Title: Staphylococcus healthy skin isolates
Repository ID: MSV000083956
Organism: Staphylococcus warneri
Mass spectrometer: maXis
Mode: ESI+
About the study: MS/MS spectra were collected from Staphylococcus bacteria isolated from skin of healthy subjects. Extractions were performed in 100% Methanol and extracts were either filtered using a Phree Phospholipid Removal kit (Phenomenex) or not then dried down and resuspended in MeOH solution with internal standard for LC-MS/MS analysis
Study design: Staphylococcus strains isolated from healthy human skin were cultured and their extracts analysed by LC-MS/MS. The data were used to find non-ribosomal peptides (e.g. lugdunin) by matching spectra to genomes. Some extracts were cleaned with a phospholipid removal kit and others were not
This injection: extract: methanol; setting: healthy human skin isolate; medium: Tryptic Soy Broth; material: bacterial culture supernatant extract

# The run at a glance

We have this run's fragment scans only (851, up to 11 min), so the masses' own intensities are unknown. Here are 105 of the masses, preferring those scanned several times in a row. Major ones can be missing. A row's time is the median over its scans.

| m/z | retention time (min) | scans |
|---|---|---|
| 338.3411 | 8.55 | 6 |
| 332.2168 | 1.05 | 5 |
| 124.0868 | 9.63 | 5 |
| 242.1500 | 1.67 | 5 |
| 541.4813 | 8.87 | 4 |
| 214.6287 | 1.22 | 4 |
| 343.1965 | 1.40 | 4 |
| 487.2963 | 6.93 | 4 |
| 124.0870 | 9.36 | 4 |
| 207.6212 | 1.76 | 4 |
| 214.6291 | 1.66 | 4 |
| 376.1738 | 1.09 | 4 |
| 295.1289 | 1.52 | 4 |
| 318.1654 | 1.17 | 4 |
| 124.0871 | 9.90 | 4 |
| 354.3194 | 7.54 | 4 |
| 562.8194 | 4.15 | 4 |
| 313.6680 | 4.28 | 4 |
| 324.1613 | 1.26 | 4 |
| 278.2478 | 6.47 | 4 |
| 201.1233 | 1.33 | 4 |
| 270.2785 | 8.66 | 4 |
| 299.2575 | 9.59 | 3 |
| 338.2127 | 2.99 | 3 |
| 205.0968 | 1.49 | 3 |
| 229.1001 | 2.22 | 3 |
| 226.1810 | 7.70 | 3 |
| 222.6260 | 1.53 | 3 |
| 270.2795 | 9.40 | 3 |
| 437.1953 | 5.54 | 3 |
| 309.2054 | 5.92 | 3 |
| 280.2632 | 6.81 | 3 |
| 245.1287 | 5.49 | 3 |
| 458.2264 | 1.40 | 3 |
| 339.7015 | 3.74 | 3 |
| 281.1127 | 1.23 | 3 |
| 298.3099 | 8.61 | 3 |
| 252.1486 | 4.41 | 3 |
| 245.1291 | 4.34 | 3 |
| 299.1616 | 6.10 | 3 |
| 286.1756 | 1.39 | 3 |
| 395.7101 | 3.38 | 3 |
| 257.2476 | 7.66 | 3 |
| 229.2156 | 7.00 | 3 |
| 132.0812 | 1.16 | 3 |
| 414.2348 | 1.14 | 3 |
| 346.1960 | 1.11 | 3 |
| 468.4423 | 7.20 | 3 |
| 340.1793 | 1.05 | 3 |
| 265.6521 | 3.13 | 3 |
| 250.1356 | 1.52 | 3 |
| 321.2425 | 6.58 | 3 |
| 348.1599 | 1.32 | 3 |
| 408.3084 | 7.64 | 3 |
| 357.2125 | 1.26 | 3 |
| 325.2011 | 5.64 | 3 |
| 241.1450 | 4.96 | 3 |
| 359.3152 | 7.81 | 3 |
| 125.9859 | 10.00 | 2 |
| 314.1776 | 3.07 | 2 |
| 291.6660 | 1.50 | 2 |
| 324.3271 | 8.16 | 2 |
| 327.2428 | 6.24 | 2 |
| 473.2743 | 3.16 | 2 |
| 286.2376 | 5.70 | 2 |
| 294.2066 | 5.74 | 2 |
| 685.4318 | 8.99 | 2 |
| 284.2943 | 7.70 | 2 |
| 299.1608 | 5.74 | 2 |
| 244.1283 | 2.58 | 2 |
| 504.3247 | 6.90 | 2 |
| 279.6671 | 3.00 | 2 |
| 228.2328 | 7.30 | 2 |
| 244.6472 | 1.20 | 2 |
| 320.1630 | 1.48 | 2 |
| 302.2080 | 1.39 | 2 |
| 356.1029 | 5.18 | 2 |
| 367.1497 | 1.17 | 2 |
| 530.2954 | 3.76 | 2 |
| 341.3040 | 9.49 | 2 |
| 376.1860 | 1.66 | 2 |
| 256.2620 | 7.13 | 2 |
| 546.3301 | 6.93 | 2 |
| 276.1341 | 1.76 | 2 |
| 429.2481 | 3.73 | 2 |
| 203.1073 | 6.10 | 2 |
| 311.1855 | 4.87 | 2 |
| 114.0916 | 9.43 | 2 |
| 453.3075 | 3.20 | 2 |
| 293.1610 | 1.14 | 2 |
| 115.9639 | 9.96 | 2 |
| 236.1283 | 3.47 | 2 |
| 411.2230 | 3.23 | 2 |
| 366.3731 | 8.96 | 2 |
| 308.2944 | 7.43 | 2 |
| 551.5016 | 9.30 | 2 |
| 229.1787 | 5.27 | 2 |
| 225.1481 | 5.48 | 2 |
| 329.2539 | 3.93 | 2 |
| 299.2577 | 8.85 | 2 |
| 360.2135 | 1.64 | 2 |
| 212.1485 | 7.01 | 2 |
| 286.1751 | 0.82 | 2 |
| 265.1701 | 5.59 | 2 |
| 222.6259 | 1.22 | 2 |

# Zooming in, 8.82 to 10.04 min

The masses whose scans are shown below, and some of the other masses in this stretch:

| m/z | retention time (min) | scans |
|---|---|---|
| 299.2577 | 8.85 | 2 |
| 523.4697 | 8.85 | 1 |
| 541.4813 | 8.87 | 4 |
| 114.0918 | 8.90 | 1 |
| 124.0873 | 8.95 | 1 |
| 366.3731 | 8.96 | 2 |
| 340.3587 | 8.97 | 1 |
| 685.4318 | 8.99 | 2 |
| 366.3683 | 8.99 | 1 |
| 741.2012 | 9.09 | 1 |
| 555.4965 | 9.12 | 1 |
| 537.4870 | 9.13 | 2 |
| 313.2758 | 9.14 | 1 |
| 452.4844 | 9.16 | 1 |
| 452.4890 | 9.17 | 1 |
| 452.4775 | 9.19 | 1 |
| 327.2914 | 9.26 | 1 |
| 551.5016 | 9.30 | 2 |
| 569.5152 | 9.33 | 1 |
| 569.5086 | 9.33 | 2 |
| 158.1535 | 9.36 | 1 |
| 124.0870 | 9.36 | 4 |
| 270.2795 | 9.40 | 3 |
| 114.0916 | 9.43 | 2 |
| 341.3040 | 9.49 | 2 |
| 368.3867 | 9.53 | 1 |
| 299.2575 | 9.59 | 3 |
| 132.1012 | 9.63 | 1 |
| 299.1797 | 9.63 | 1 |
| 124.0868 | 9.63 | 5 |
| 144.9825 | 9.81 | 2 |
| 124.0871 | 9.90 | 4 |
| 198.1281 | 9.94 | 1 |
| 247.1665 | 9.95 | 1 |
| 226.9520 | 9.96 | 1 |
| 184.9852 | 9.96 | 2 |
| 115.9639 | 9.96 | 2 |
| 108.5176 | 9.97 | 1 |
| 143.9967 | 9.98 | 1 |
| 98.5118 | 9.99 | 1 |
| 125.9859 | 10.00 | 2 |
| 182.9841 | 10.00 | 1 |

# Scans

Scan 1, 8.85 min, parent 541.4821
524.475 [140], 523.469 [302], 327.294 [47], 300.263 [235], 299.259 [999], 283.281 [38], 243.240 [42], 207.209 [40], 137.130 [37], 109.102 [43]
C33H65O5+; most likely C33H64O5 as [M+H]+. No structure assigned. Class: Glycerolipids.
Assigned peaks:
- 109.102: C8H13+
- 207.209: C15H27+
- 299.259: C18H35O3+
- 523.469: C33H63O4+

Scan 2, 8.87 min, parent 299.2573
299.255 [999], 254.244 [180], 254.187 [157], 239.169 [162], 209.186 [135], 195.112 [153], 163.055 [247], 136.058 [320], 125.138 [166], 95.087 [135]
Tentative composition C18H35O3+. A better scan would help confirm this.

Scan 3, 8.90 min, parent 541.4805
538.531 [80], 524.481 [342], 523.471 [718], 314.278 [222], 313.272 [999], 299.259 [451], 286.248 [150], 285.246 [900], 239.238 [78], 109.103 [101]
C33H65O5+; most likely C33H64O5 as [M+H]+. No structure assigned. A better scan would help confirm this.
Assigned peaks:
- 109.103: C8H13+
- 239.238: C16H31O+
- 299.259: C18H35O3+
- 313.272: C19H37O3+
- 523.471: C33H63O4+

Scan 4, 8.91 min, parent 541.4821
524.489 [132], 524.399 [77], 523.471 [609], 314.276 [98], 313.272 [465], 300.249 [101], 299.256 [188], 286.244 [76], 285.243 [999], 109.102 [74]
C33H65O5+; most likely C33H64O5 as [M+H]+. No structure assigned. A better scan would help confirm this.
Assigned peaks:
- 109.102: C8H13+
- 285.243: C17H33O3+
- 299.256: C18H35O3+
- 313.272: C19H37O3+
- 523.471: C33H63O4+

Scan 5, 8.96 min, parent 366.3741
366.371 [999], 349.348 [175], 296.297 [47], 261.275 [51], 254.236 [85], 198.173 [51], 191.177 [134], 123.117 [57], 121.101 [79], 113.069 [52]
Tentative composition C24H48NO+. A better scan would help confirm this.

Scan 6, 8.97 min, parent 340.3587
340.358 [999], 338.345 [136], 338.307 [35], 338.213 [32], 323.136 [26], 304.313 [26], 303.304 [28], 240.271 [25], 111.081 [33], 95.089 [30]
Ion formula C22H46NO+; adduct and structure open. A better scan would help confirm this.

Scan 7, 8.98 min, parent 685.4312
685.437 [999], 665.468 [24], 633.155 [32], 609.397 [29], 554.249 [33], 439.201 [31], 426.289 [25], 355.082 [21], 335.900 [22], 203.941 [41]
Ion formula C42H63NaO4P+; adduct and structure open. This ion alone may not settle the call.

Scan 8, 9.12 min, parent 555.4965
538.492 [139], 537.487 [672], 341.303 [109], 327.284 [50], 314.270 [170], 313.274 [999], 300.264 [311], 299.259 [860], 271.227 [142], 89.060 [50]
C34H67O5+; most likely C34H66O5 as [M+H]+. No structure assigned. Class: Glycerolipids.
Assigned peaks:
- 271.227: C16H31O3+
- 299.259: C18H35O3+
- 313.274: C19H37O3+
- 341.303: C21H41O3+
- 537.487: C34H65O4+

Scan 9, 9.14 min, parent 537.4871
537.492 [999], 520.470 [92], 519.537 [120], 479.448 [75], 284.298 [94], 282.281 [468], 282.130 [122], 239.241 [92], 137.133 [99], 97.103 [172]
Tentative composition C34H65O4+. This ion alone may not settle the call.

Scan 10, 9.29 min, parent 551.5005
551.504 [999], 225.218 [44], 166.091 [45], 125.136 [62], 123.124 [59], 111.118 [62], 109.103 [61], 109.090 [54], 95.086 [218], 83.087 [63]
Tentative composition C35H67O4+.

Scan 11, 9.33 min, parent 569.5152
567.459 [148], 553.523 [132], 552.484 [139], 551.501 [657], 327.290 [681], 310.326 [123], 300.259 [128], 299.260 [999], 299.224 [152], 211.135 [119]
Tentative composition C35H69O5+.
Assigned peaks:
- 211.135: C12H19O3+
- 299.224: C17H31O4+
- 299.260: C18H35O3+
- 327.290: C20H39O3+
- 551.501: C35H67O4+

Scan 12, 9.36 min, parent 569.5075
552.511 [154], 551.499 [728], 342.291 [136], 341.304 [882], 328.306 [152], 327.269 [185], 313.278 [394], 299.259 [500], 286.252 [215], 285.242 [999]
C35H69O5+; most likely C35H68O5 as [M+H]+. No structure assigned. Class: Glycerolipids.
Assigned peaks:
- 285.242: C17H33O3+
- 299.259: C18H35O3+
- 341.304: C21H41O3+
- 551.499: C35H67O4+

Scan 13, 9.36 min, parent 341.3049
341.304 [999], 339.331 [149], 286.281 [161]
Tentative composition C21H41O3+. May be an in-source fragment.

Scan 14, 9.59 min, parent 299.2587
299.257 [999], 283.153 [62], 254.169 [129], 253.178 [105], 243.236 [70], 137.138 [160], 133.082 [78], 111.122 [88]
Tentative composition C18H35O3+. A better scan would help confirm this.

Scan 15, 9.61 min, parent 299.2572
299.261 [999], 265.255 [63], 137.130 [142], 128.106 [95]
Tentative composition C18H35O3+. A better scan would help confirm this.

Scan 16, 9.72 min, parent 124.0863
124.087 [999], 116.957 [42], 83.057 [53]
Tentative composition C6H10N3+. A better scan would help confirm this.

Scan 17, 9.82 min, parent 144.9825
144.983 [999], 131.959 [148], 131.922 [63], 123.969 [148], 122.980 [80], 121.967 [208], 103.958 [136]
Likely inorganic or metal-containing ion.

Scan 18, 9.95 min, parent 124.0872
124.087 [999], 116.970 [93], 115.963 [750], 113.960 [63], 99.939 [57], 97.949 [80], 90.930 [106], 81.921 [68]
Tentative composition C6H10N3+. A better scan would help confirm this.

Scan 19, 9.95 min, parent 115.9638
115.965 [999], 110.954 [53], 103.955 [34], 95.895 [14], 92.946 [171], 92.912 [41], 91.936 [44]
Likely inorganic or metal-containing ion. A better scan would help confirm this.

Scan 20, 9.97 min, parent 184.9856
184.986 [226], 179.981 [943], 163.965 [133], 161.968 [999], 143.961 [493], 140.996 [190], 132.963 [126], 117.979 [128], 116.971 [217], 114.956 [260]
Likely inorganic or metal-containing ion.

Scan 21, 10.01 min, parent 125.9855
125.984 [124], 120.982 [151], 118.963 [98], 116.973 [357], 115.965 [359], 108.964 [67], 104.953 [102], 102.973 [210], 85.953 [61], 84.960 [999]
Likely inorganic or metal-containing ion.

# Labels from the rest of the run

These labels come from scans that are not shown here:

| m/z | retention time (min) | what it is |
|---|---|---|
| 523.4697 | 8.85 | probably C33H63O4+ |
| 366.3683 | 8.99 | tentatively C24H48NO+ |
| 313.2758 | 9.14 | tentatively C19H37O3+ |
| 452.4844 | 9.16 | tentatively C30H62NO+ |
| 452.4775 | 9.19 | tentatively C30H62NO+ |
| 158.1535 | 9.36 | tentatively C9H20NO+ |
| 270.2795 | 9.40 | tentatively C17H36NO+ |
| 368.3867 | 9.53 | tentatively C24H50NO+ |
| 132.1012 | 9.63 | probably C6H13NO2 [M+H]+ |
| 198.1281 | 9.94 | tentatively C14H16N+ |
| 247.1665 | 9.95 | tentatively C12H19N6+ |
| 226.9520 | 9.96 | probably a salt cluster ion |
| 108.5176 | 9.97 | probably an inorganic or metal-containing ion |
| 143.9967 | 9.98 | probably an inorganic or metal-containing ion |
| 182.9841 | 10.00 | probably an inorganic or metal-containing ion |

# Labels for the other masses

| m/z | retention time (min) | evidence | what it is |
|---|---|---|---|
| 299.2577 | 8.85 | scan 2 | tentatively C18H35O3+ |
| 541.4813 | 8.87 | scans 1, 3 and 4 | probably C33H64O5 [M+H]+ |
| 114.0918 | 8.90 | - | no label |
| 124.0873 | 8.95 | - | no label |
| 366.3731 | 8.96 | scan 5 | tentatively C24H48NO+ |
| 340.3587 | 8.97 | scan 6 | probably C22H46NO+ |
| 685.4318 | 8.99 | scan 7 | probably C42H63NaO4P+ |
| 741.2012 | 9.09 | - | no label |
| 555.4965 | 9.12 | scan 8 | probably C34H66O5 [M+H]+ |
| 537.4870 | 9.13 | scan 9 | tentatively C34H65O4+ |
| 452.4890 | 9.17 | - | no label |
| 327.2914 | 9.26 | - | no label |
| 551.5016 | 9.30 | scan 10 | tentatively C35H67O4+ |
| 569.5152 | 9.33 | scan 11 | tentatively C35H69O5+ |
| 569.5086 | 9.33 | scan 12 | probably C35H68O5 [M+H]+ |
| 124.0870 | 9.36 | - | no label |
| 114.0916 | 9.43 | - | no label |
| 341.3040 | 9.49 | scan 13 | tentatively C21H41O3+ |
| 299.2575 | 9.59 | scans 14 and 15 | tentatively C18H35O3+ |
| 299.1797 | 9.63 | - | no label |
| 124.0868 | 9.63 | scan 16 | tentatively C6H10N3+ |
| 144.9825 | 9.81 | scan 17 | probably an inorganic or metal-containing ion |
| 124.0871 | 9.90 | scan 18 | tentatively C6H10N3+ |
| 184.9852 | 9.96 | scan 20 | probably an inorganic or metal-containing ion |
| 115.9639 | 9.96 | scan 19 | probably an inorganic or metal-containing ion |
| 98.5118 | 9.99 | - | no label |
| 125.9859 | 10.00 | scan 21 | probably an inorganic or metal-containing ion |